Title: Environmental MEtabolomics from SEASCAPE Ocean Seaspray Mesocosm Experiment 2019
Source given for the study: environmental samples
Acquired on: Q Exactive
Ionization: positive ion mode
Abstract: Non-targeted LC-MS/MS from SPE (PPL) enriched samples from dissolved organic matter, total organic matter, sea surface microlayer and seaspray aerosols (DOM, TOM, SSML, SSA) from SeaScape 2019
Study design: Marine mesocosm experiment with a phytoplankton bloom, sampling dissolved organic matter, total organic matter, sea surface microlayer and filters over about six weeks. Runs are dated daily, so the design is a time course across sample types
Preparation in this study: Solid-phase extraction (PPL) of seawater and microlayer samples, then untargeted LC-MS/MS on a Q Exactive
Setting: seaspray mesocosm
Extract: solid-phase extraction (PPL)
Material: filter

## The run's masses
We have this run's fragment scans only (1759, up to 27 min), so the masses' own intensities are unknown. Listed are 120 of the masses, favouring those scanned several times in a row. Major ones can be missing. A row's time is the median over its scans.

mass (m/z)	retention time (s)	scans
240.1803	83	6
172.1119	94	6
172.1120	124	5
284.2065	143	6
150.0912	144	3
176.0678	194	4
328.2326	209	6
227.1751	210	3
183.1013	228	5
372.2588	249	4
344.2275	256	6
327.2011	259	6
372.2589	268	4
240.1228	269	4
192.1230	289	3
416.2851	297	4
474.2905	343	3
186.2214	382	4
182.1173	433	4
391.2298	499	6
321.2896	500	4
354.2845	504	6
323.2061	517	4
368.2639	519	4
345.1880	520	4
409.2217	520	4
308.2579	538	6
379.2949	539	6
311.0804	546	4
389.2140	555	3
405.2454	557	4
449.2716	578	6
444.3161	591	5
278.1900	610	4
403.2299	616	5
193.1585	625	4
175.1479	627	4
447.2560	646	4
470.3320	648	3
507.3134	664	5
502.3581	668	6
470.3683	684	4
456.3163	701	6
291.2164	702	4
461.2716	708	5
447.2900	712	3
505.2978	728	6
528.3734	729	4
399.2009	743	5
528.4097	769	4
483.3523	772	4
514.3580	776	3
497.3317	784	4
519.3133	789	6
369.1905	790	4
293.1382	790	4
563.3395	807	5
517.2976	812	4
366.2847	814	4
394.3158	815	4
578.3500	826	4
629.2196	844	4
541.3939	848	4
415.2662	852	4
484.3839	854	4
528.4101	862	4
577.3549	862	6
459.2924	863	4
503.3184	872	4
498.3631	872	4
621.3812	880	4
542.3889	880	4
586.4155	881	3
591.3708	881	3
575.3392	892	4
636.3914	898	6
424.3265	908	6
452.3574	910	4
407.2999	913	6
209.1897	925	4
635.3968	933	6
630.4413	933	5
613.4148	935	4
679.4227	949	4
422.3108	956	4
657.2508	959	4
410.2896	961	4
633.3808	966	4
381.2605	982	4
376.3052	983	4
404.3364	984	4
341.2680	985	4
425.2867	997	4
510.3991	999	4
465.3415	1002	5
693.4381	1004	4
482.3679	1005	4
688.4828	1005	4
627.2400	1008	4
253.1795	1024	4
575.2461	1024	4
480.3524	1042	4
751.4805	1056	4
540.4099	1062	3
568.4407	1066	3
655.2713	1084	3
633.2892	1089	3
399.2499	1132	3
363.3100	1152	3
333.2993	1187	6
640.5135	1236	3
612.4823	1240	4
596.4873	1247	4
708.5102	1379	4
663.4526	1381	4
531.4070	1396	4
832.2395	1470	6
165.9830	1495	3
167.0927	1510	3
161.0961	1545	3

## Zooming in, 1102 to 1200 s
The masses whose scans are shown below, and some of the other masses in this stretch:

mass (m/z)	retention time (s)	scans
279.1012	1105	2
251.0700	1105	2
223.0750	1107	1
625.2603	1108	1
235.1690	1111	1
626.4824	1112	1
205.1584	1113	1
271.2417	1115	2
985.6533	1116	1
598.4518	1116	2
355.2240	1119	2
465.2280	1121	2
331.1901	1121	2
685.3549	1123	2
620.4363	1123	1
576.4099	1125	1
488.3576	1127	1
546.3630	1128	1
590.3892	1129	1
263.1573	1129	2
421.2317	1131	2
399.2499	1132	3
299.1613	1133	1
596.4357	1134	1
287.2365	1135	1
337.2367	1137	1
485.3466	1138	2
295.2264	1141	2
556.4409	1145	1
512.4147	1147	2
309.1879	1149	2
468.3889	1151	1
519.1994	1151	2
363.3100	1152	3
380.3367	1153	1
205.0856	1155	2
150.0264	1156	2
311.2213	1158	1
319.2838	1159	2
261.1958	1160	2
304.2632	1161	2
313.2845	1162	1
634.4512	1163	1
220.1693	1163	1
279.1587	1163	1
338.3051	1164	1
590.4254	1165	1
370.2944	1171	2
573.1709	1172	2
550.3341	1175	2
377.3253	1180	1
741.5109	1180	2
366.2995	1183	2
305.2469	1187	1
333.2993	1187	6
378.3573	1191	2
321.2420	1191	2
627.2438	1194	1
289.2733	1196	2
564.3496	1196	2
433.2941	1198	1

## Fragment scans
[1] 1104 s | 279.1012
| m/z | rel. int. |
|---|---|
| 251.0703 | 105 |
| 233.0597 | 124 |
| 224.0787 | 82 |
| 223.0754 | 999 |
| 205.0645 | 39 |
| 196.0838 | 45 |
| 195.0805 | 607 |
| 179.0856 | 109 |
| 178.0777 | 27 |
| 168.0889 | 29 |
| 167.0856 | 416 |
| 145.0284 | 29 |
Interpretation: Ion formula C18H15O3+; adduct and structure open.
Fragment ions:
- 167.0856 = C13H11+
- 179.0856 = C14H11+
- 195.0805 = C14H11O+ loss of C4H4O2
- 223.0754 = C15H11O2+ loss of C3H4O
- 233.0597 = C16H9O2+ loss of C2H6O
- 251.0703 = C16H11O3+ loss of C2H4

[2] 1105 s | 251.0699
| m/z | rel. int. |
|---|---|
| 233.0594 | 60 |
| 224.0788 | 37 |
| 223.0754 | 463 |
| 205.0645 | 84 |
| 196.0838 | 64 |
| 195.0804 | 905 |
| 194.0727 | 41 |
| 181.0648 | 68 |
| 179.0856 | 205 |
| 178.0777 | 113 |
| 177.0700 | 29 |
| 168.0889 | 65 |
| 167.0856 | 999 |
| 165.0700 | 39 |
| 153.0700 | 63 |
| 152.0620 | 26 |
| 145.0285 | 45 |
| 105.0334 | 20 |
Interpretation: Ion formula C16H11O3+; adduct and structure open.
Fragment ions:
- 145.0285 = C9H5O2+
- 153.0700 = C12H9+ loss of C4H2O3
- 167.0856 = C13H11+ loss of C3O3
- 178.0777 = C14H10+•
- 179.0856 = C14H11+ loss of C2O3
- 181.0648 = C13H9O+ loss of C3H2O2
- 195.0804 = C14H11O+ loss of C2O2
- 205.0645 = C15H9O+ loss of CH2O2
- 223.0754 = C15H11O2+ loss of CO
- 233.0594 = C16H9O2+ loss of H2O

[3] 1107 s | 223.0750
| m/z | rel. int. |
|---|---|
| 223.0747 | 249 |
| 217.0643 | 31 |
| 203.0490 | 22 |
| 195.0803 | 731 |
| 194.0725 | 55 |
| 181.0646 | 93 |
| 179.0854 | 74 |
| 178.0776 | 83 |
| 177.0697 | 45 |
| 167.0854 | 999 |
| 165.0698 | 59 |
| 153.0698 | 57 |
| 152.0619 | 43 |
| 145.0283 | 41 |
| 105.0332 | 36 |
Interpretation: Ion formula C15H11O2+; adduct and structure open.
Fragment ions:
- 145.0283 = C9H5O2+ loss of C6H6
- 153.0698 = C12H9+ loss of C3H2O2
- 165.0698 = C13H9+ loss of C2H2O2
- 167.0854 = C13H11+ loss of C2O2
- 177.0697 = C14H9+ loss of CH2O2
- 179.0854 = C14H11+ loss of CO2
- 181.0646 = C13H9O+ loss of C2H2O
- 195.0803 = C14H11O+ loss of CO
- 223.0747 = C15H11O2+ (precursor)

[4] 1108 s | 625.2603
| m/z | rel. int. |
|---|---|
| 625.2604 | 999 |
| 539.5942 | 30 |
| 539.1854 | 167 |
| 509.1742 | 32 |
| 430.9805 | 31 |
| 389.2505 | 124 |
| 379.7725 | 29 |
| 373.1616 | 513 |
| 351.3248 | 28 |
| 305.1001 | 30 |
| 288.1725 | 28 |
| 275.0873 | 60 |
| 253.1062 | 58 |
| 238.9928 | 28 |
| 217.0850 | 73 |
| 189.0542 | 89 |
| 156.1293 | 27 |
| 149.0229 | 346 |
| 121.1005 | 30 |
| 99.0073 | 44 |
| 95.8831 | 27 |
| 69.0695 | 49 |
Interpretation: C32H42NaO11+; most likely C32H42O11 as [M+Na]+. No structure assigned.
Fragment ions:
- 69.0695 = C5H9+
- 99.0073 = C4H3O3+
- 121.1005 = C9H13+
- 149.0229 = C8H5O3+
- 189.0542 = C11H9O3+
- 217.0850 = C13H13O3+
- 253.1062 = C13H17O5+
- 373.1616 = C19H26NaO6+
- 625.2604 = C32H42NaO11+ (precursor)

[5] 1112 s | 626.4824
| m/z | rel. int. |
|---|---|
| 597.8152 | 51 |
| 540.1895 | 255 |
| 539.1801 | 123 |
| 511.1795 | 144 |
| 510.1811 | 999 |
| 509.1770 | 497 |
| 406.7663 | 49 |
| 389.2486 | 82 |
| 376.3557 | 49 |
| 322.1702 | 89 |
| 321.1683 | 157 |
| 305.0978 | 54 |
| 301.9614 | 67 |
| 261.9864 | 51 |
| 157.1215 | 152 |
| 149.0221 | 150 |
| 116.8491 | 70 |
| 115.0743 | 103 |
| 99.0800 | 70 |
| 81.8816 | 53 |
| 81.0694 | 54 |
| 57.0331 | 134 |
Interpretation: Ion formula probably C32H68NO10+. This scan alone may not settle the call.

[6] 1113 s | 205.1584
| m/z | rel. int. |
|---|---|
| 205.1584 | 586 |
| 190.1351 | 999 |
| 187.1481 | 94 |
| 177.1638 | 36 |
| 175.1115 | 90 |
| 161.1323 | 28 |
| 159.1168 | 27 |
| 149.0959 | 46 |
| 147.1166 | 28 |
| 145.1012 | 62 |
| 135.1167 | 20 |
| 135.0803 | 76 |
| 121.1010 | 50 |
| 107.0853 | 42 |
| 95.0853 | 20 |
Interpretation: Ion formula C14H21O+; adduct and structure open.
Fragment ions:
- 107.0853 = C8H11+ loss of C6H10O
- 121.1010 = C9H13+ loss of C5H8O
- 135.0803 = C9H11O+ loss of C5H10
- 145.1012 = C11H13+ loss of C3H8O
- 149.0959 = C10H13O+ loss of C4H8
- 175.1115 = C12H15O+ loss of C2H6
- 187.1481 = C14H19+ loss of H2O
- 190.1351 = C13H18O+•
- 205.1584 = C14H21O+ (precursor)

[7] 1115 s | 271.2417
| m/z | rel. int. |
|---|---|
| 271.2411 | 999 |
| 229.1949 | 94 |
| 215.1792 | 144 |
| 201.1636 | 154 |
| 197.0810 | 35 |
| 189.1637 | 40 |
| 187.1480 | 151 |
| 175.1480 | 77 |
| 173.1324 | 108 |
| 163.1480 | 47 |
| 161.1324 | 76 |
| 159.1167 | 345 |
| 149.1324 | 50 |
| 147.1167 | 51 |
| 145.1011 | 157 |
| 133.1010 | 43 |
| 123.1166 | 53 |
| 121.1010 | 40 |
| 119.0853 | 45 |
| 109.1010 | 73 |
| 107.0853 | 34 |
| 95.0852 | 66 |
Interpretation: Ion formula C20H31+; adduct and structure open.
Fragment ions:
- 95.0852 = C7H11+
- 107.0853 = C8H11+
- 109.1010 = C8H13+
- 119.0853 = C9H11+
- 121.1010 = C9H13+
- 123.1166 = C9H15+
- 133.1010 = C10H13+
- 145.1011 = C11H13+
- 147.1167 = C11H15+
- 149.1324 = C11H17+
- 159.1167 = C12H15+
- 161.1324 = C12H17+
- 163.1480 = C12H19+
- 173.1324 = C13H17+ loss of C7H14
- 175.1480 = C13H19+ loss of C7H12
- 187.1480 = C14H19+ loss of C6H12
- 189.1637 = C14H21+ loss of C6H10
- 201.1636 = C15H21+ loss of C5H10
- 215.1792 = C16H23+ loss of C4H8
- 229.1949 = C17H25+ loss of C3H6
- 271.2411 = C20H31+ (precursor)

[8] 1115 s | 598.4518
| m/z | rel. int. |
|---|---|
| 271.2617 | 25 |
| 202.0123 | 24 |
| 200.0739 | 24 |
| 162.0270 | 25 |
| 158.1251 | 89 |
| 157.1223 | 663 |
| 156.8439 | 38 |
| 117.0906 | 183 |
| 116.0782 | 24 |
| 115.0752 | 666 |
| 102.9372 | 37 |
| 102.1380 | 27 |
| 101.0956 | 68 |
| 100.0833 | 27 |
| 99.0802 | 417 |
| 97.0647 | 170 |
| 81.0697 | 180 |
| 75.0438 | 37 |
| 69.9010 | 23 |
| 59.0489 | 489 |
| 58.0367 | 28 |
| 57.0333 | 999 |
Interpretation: C30H64NO10+; most likely C30H60O10 as [M+NH4]+. No structure assigned. Likely class: Organooxygen compounds.
Fragment ions:
- 57.0333 = C3H5O+
- 59.0489 = C3H7O+
- 81.0697 = C6H9+
- 97.0647 = C6H9O+
- 99.0802 = C6H11O+
- 101.0956 = C6H13O+
- 115.0752 = C6H11O2+
- 117.0906 = C6H13O2+
- 157.1223 = C9H17O2+
Possible structures for C30H60O10 [M+NH4]+ (probability):
- C=CCOCC(C)OCC(C)OCC(C)OCC(C)OCC(C)OCC(C)OCC(C)OCC(C)OCC(C)O (in silico) 18%
- C=CCOC(C)COC(C)COC(C)COC(C)COC(C)COC(C)COC(C)COC(C)COC(C)CO (in silico) 5%
- other 77%

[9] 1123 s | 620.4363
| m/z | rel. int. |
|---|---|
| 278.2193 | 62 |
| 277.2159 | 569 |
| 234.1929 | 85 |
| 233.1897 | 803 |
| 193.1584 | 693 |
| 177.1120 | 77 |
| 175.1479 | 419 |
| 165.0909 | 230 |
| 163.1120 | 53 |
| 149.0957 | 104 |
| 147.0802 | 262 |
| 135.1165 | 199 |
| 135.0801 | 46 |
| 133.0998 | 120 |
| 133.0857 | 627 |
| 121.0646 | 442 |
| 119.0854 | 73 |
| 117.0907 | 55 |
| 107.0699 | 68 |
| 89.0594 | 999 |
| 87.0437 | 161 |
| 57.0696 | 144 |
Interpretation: [M+NH4]+ of C32H58O10; a weak lead is CCCCCCCCc1ccc(OCCOCCOCCOCCOCCOCCOCCOCCOCCO)cc1 or something close to it.
Fragment ions:
- 57.0696 = C4H9+
- 87.0437 = C4H7O2+
- 89.0594 = C4H9O2+
- 107.0699 = C4H11O3+
- 117.0907 = C6H13O2+
- 119.0854 = C9H11+
- 121.0646 = C8H9O+
- 133.0857 = C6H13O3+
- 135.0801 = C9H11O+
- 135.1165 = C10H15+
- 147.0802 = C10H11O+
- 149.0957 = C10H13O+
- 163.1120 = C11H15O+
- 165.0909 = C10H13O2+
- 175.1479 = C13H19+
- 177.1120 = C8H17O4+
- 193.1584 = C13H21O+
- 233.1897 = C16H25O+
- 277.2159 = C18H29O2+

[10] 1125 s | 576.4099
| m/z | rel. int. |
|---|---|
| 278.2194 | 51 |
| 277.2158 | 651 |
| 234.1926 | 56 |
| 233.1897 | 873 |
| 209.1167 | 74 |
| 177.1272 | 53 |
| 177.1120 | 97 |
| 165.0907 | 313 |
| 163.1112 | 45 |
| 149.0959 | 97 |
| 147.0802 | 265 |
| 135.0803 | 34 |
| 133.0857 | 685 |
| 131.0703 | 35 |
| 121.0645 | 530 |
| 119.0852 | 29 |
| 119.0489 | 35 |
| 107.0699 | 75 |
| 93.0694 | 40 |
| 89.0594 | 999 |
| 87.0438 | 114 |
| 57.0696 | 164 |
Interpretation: [M+NH4]+ of C30H54O9; best candidate, uncertain: Anapoe-X-114, CC(C)(C)CC(C)(C)c1ccc(OCCOCCOCCOCCOCCOCCOCCOCCO)cc1.
Fragment ions:
- 57.0696 = C4H9+
- 87.0438 = C4H7O2+
- 89.0594 = C4H9O2+
- 93.0694 = C7H9+
- 107.0699 = C4H11O3+
- 121.0645 = C8H9O+
- 133.0857 = C6H13O3+
- 147.0802 = C10H11O+
- 149.0959 = C10H13O+
- 163.1112 = C11H15O+
- 165.0907 = C10H13O2+
- 177.1120 = C8H17O4+
- 177.1272 = C12H17O+
- 209.1167 = C12H17O3+
- 233.1897 = C16H25O+
- 277.2158 = C18H29O2+
Possible structures for C30H54O9 [M+NH4]+ (probability):
- Anapoe-X-114, CC(C)(C)CC(C)(C)c1ccc(OCCOCCOCCOCCOCCOCCOCCOCCO)cc1 51%
- CCCCCCCCc1ccc(OCCOCCOCCOCCOCCOCCOCCOCCO)cc1 11%
- other 38%

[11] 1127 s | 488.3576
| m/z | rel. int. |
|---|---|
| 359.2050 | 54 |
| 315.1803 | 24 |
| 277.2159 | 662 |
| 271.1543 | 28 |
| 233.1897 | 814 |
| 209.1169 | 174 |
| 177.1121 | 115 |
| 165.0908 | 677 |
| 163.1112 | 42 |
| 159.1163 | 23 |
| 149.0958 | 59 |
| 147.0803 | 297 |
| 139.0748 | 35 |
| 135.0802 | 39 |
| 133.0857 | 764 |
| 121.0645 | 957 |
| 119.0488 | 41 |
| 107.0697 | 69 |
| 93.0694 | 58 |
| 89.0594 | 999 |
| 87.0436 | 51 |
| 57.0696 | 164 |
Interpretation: Likely CC(C)(C)CC(C)(C)c1ccc(OCCOCCOCCOCCOCCOCCO)cc1 (C26H46O7, [M+NH4]+).
Fragment ions:
- 57.0696 = C4H9+ (*C(C)(C)C)
- 87.0436 = C4H7O2+
- 93.0694 = C7H9+
- 107.0697 = C4H11O3+ (*OCCOCCO)
- 119.0488 = C8H7O+
- 121.0645 = C8H9O+
- 147.0803 = C10H11O+
- 149.0958 = C10H13O+
- 163.1112 = C11H15O+
- 165.0908 = C10H13O2+
- 209.1169 = C12H17O3+
- 233.1897 = C16H25O+ (*CCOc1ccc(C(C)(C)CC(C)(C)C)cc1)
- 359.2050 = C18H31O7+ (*c1ccc(OCCOCCOCCOCCOCCOCCO)cc1)
Possible structures for C26H46O7 [M+NH4]+ (probability):
- CC(C)(C)CC(C)(C)c1ccc(OCCOCCOCCOCCOCCOCCO)cc1 76%
- other 24%

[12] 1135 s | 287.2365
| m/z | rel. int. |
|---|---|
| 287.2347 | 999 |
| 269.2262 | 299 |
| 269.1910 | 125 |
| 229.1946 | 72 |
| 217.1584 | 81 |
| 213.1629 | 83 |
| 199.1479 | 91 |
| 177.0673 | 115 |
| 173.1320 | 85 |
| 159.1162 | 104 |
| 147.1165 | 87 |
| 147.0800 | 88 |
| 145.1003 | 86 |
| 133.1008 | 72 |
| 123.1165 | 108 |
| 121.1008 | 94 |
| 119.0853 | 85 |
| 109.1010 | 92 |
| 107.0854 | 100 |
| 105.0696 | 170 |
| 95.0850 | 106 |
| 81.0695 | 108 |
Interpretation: Neutral losses: H2O to 269.2262. By mass alone: 173.1320 C13H17+, 159.1162 C12H15+, 147.1165 C11H15+, 133.1008 C10H13+, 123.1165 C9H15+, 121.1008 C9H13+, 119.0853 C9H11+, 109.1010 C8H13+, 107.0854 C8H11+, 105.0696 C8H9+, 95.0850 C7H11+, 81.0695 C6H9+.

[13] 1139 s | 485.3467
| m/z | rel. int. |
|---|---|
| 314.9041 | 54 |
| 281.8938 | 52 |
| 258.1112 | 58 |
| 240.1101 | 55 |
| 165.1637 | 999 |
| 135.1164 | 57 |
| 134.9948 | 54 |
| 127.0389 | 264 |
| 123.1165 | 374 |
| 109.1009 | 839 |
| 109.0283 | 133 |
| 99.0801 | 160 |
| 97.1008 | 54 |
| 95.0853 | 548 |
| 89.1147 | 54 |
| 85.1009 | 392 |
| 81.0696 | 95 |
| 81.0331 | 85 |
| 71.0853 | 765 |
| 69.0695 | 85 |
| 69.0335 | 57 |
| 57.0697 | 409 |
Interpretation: Ion formula probably C27H49O7+.
Fragment ions:
- 57.0697 = C4H9+
- 69.0335 = C4H5O+
- 69.0695 = C5H9+
- 71.0853 = C5H11+
- 81.0331 = C5H5O+
- 81.0696 = C6H9+
- 85.1009 = C6H13+
- 95.0853 = C7H11+
- 97.1008 = C7H13+
- 99.0801 = C6H11O+
- 109.0283 = C6H5O2+
- 109.1009 = C8H13+
- 123.1165 = C9H15+
- 127.0389 = C6H7O3+
- 135.1164 = C10H15+
- 165.1637 = C12H21+

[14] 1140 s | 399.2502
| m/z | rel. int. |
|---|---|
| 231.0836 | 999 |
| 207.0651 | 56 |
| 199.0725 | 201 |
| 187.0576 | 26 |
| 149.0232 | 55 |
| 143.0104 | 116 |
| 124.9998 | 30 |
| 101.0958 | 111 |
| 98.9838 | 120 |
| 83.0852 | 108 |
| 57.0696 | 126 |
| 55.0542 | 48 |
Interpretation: Likely Tri(butoxyethyl)phosphate, CCCCOCCOP(=O)(OCCOCCCC)OCCOCCCC (C18H39O7P, [M+H]+). Much of the strong signal is not assigned to this ion.

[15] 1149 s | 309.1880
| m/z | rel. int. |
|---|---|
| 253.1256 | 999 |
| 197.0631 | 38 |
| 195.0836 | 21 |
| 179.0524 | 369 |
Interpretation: Ion formula probably C18H29O2S+.
Fragment ions:
- 179.0524 = C10H11OS+
- 253.1256 = C14H21O2S+ loss of C4H8

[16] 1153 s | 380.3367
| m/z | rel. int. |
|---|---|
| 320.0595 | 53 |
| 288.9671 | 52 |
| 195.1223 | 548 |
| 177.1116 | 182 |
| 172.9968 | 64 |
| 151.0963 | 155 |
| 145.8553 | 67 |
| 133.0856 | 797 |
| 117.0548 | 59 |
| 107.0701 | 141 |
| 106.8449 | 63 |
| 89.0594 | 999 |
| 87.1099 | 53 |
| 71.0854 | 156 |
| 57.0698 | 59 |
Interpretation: [M+NH4]+ of C20H42O5; a weak lead is 3,6,9,12-Tetraoxatetracosan-1-ol, CCCCCCCCCCCCOCCOCCOCCOCCO or something close to it. Likely class: Organooxygen compounds.
Fragment ions:
- 57.0698 = C4H9+
- 71.0854 = C5H11+
- 107.0701 = C4H11O3+
- 117.0548 = C5H9O3+
- 151.0963 = C6H15O4+
- 195.1223 = C8H19O5+

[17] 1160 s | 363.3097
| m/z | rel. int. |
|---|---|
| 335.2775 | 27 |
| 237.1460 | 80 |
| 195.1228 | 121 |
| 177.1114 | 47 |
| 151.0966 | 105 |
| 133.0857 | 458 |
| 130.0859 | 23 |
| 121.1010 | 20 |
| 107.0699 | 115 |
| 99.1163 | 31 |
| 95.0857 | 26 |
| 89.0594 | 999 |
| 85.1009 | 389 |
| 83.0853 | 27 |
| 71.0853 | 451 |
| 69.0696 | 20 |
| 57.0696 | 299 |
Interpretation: Appears at about the same time as scan 16, and the two masses fit one molecule, C20H42O5, as [M+NH4]+ there and [M+H]+ here. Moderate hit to 3,6,9,12-Tetraoxatetracosan-1-ol, CCCCCCCCCCCCOCCOCCOCCOCCO; C20H42O5 as [M+H]+. The formula is firmer than the structure. Branching and double-bond position are not determined by this spectrum.
Fragment ions:
- 57.0696 = C4H9+
- 69.0696 = C5H9+
- 71.0853 = C5H11+
- 83.0853 = C6H11+
- 85.1009 = C6H13+
- 99.1163 = C7H15+
- 107.0699 = C4H11O3+
- 151.0966 = C6H15O4+
- 195.1228 = C8H19O5+

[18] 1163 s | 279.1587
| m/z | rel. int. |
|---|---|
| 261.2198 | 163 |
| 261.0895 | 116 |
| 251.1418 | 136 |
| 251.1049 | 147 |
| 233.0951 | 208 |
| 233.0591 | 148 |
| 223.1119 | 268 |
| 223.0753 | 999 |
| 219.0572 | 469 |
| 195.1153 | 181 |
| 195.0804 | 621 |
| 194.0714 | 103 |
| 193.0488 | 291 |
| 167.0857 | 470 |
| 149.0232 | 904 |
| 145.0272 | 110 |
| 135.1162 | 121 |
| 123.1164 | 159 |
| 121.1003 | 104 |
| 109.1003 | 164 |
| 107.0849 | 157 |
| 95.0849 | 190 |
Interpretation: Ion formula C16H23O4+; adduct and structure open. Likely class: Benzene and substituted derivatives.
Fragment ions:
- 95.0849 = C7H11+
- 107.0849 = C8H11+
- 109.1003 = C8H13+
- 121.1003 = C9H13+
- 123.1164 = C9H15+
- 135.1162 = C10H15+
- 145.0272 = C9H5O2+
- 149.0232 = C8H5O3+
- 167.0857 = C13H11+
- 193.0488 = C10H9O4+ loss of C6H14
- 195.0804 = C14H11O+

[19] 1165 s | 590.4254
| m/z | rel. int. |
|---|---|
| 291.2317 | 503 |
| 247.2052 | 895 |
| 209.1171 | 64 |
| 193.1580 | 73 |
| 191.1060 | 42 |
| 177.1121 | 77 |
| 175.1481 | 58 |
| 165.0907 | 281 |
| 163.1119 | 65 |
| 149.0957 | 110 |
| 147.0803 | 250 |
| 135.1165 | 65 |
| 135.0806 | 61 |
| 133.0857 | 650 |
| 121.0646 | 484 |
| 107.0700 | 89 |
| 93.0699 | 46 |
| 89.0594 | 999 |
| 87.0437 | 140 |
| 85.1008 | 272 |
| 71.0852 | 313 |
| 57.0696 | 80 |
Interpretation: [M+NH4]+ of C31H56O9; a weak lead is CCCCCCCCCc1ccc(OCCOCCOCCOCCOCCOCCOCCOCCO)cc1 or something close to it. Likely class: Phenol ethers.
Fragment ions:
- 57.0696 = C4H9+
- 71.0852 = C5H11+
- 85.1008 = C6H13+
- 87.0437 = C4H7O2+
- 93.0699 = C7H9+
- 107.0700 = C4H11O3+
- 121.0646 = C8H9O+
- 135.0806 = C9H11O+
- 135.1165 = C10H15+
- 147.0803 = C10H11O+
- 149.0957 = C10H13O+
- 163.1119 = C11H15O+
- 165.0907 = C10H13O2+
- 175.1481 = C13H19+
- 191.1060 = C12H15O2+
- 193.1580 = C13H21O+
- 209.1171 = C12H17O3+
- 247.2052 = C17H27O+
- 291.2317 = C19H31O2+
Possible structures for C31H56O9 [M+NH4]+ (probability):
- CCCCCCCCCc1ccc(OCCOCCOCCOCCOCCOCCOCCOCCO)cc1 30%
- CCCCCCC(C)(C)c1ccc(OCCOCCOCCOCCOCCOCCOCCOCCO)cc1 20%
- other 50%

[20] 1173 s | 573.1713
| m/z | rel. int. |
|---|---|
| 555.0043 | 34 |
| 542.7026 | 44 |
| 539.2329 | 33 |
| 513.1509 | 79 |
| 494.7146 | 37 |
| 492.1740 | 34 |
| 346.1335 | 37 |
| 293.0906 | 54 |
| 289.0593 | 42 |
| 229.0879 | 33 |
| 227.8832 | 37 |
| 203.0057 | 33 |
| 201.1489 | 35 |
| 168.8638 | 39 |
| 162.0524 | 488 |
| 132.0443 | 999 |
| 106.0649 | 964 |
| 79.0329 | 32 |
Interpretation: [M+H]+ of C29H22F6N4O2; best candidate, uncertain: O=C(Nc1ccc(Cc2ccc(NC(=O)Nc3ccccc3C(F)(F)F)cc2)cc1)Nc1ccccc1C(F)(F)F. Likely class: Benzene and substituted derivatives.
Fragment ions:
- 106.0649 = C7H8N+
- 132.0443 = C8H6NO+
- 162.0524 = C7H7F3N+
- 513.1509 = C27H19F6N4+ loss of C2H4O2
Possible structures for C29H22F6N4O2 [M+H]+ (probability):
- O=C(Nc1ccc(Cc2ccc(NC(=O)Nc3ccccc3C(F)(F)F)cc2)cc1)Nc1ccccc1C(F)(F)F 55%
- O=C(Nc1ccc(Cc2ccc(NC(=O)Nc3cccc(C(F)(F)F)c3)cc2)cc1)Nc1cccc(C(F)(F)F)c1 11%
- other 34%

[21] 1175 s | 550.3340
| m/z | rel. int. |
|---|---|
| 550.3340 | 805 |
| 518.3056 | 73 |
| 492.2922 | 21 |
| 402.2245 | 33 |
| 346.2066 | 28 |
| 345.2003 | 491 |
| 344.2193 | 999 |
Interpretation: C28H49NNaO8+; most likely C28H49NO8 as [M+Na]+. No structure assigned.
Fragment ions:
- 344.2193 = C19H31NNaO3+
- 550.3340 = C28H49NNaO8+ (precursor)

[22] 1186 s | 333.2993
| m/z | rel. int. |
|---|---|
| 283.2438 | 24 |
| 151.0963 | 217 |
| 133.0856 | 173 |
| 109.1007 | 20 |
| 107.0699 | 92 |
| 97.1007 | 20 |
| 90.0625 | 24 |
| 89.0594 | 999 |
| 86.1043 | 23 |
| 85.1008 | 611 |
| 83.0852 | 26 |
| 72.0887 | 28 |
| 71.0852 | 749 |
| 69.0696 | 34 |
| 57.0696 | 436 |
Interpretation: [M+H]+ of C19H40O4; a weak lead is 2-[2-(2-tridecoxyethoxy)ethoxy]ethanol, CCCCCCCCCCCCCOCCOCCOCCO or something close to it. Likely class: Organooxygen compounds.
Fragment ions:
- 57.0696 = C4H9+
- 71.0852 = C5H11+
- 85.1008 = C6H13+
- 107.0699 = C4H11O3+
- 151.0963 = C6H15O4+

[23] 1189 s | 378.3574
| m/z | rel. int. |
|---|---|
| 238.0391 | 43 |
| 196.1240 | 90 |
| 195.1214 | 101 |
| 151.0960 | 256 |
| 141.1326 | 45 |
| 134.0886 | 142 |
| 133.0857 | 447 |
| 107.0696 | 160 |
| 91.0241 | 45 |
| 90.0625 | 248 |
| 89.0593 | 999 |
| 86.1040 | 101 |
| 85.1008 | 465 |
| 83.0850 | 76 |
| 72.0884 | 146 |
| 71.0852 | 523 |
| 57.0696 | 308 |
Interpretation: [M+NH4]+ of C21H44O4; a weak lead is 2-[2-(2-pentadecoxyethoxy)ethoxy]ethanol, CCCCCCCCCCCCCCCOCCOCCOCCO or something close to it. Likely class: Organooxygen compounds.
Fragment ions:
- 57.0696 = C4H9+
- 71.0852 = C5H11+
- 83.0850 = C6H11+
- 85.1008 = C6H13+
- 107.0696 = C4H11O3+
- 151.0960 = C6H15O4+

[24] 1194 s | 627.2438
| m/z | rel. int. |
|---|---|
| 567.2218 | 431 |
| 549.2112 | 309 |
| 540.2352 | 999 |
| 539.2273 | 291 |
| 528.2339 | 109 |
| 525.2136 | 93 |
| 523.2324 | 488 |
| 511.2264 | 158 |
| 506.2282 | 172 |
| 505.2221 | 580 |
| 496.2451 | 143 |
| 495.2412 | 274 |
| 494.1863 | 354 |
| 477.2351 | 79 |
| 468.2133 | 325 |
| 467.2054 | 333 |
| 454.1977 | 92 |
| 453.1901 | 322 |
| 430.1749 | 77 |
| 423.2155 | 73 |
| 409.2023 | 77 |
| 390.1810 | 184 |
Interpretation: C34H35N4O8+; most likely C34H34N4O8 as [M+H]+. No structure assigned. Likely class: Tetrapyrroles and derivatives.
Fragment ions:
- 390.1810 = C23H24N3O3+
- 409.2023 = C26H25N4O+
- 423.2155 = C26H31O5+
- 430.1749 = C25H24N3O4+
- 467.2054 = C27H31O7+
- 494.1863 = C33H24N3O2+
- 495.2412 = C32H33NO4+•
- 496.2451 = C30H32N4O3+•
- 539.2273 = C31H31N4O5+ loss of C3H4O3
- 540.2352 = C31H32N4O5+•
- 549.2112 = C32H29N4O5+ loss of C2H6O3
- 567.2218 = C32H31N4O6+ loss of C2H4O2

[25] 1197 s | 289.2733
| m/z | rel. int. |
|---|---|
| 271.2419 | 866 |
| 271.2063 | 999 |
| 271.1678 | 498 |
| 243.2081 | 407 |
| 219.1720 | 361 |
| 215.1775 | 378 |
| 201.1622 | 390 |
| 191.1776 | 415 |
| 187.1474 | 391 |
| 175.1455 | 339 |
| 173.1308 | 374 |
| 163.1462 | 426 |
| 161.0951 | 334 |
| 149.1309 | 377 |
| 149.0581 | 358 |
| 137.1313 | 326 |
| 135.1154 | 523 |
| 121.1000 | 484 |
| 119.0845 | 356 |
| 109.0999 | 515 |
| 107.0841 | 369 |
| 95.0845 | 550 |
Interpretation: Ion formula probably C17H37O3+. This scan alone may not settle the call.

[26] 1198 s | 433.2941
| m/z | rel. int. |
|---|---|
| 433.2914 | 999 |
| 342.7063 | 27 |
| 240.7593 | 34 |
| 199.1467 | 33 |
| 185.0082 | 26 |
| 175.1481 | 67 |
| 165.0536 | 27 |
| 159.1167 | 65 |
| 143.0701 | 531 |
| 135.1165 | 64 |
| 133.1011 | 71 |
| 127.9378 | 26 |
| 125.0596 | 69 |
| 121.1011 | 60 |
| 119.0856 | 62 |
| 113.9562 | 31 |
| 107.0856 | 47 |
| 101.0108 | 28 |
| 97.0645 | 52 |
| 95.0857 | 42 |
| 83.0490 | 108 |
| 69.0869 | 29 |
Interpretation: Ranked ion formulas (unconfirmed): C26H41O5+, score 0.81. If right, neutral C26H40O5, [M+H]+. Assuming C26H41O5+: peaks explained: 175.1481 C13H19+, 165.0536 C9H9O3+, 159.1167 C12H15+, 143.0701 C7H11O3+, 135.1165 C10H15+, 133.1011 C10H13+, 125.0596 C7H9O2+, 121.1011 C9H13+, 119.0856 C9H11+, 107.0856 C8H11+, 97.0645 C6H9O+, 95.0857 C7H11+, 83.0490 C5H7O+.

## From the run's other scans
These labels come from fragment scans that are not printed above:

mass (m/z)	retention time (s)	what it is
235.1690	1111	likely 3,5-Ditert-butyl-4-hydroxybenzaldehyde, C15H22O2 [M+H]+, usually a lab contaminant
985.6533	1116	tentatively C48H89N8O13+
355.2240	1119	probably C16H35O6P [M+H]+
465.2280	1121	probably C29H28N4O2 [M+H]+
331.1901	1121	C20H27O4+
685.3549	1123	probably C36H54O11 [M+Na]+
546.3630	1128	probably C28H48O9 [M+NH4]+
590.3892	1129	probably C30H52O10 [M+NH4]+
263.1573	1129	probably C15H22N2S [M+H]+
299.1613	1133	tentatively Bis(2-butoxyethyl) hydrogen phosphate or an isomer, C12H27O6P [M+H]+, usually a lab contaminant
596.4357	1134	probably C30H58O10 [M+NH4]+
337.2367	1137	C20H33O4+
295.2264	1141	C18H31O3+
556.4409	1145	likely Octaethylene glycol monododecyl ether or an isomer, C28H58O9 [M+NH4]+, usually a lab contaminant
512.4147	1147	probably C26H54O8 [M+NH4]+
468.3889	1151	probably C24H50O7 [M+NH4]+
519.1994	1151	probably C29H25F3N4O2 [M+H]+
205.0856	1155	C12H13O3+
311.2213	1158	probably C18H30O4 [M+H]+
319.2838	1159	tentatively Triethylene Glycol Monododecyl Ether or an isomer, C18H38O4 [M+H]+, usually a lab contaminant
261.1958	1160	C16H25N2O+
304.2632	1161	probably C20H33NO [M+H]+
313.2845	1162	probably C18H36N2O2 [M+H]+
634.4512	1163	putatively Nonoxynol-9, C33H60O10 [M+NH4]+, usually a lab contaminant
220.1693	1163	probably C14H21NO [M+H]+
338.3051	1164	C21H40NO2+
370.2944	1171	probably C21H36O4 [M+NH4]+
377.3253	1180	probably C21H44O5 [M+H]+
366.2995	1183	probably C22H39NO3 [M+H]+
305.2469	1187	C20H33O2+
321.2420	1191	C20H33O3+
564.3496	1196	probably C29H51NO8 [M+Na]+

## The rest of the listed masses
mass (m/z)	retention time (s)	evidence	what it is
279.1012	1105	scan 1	C18H15O3+
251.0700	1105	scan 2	C16H11O3+
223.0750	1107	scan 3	C15H11O2+
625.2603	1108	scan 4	probably C32H42O11 [M+Na]+
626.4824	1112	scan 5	tentatively C32H68NO10+
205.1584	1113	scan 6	C14H21O+
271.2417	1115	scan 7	C20H31+
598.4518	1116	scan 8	probably C30H60O10 [M+NH4]+
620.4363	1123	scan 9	tentatively CCCCCCCCc1ccc(OCCOCCOCCOCCOCCOCCOCCOCCOCCO)cc1 or an isomer, C32H58O10 [M+NH4]+, usually a lab contaminant
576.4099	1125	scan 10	tentatively Anapoe-X-114, C30H54O9 [M+NH4]+, usually a lab contaminant
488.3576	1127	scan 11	likely CC(C)(C)CC(C)(C)c1ccc(OCCOCCOCCOCCOCCOCCO)cc1, C26H46O7 [M+NH4]+, usually a lab contaminant
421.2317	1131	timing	probably [M+Na]+ of the molecule that gives 399.2499 (likely Tri(butoxyethyl)phosphate), usually a lab contaminant
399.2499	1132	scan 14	likely Tri(butoxyethyl)phosphate, C18H39O7P [M+H]+ (the spectrum may be mixed), usually a lab contaminant
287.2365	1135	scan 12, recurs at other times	not assigned (perhaps background, or a peak's tail)
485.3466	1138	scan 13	tentatively C27H49O7+
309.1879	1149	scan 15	tentatively C18H29O2S+
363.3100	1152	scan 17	tentatively 3,6,9,12-Tetraoxatetracosan-1-ol or an isomer, C20H42O5 [M+H]+, usually a lab contaminant
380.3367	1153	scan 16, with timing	probably [M+NH4]+ of the molecule that gives 363.3100 (tentatively 3,6,9,12-Tetraoxatetracosan-1-ol or an isomer), usually a lab contaminant
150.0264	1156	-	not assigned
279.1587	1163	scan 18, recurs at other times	C16H23O4+ (perhaps background, or a peak's tail)
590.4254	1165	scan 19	tentatively CCCCCCCCCc1ccc(OCCOCCOCCOCCOCCOCCOCCOCCO)cc1 or an isomer, C31H56O9 [M+NH4]+, usually a lab contaminant
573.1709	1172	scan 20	tentatively O=C(Nc1ccc(Cc2ccc(NC(=O)Nc3ccccc3C(F)(F)F)cc2)cc1)Nc1ccccc1C(F)(F)F, C29H22F6N4O2 [M+H]+
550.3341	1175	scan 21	probably C28H49NO8 [M+Na]+
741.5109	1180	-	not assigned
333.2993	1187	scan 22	tentatively 2-[2-(2-tridecoxyethoxy)ethoxy]ethanol or an isomer, C19H40O4 [M+H]+, usually a lab contaminant
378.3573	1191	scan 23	tentatively 2-[2-(2-pentadecoxyethoxy)ethoxy]ethanol or an isomer, C21H44O4 [M+NH4]+, usually a lab contaminant
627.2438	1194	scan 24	probably C34H34N4O8 [M+H]+
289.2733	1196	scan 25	tentatively C17H37O3+
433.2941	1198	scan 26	not assigned

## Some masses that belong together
- At 1132 s, 2 masses probably come from one molecule, likely Tri(butoxyethyl)phosphate (C18H39O7P), usually a lab contaminant: 399.2499 [M+H]+ and 421.2317 [M+Na]+.
- At 1152 s, 2 masses probably come from one molecule, tentatively 3,6,9,12-Tetraoxatetracosan-1-ol or an isomer (C20H42O5), usually a lab contaminant: 363.3100 [M+H]+ and 380.3367 [M+NH4]+.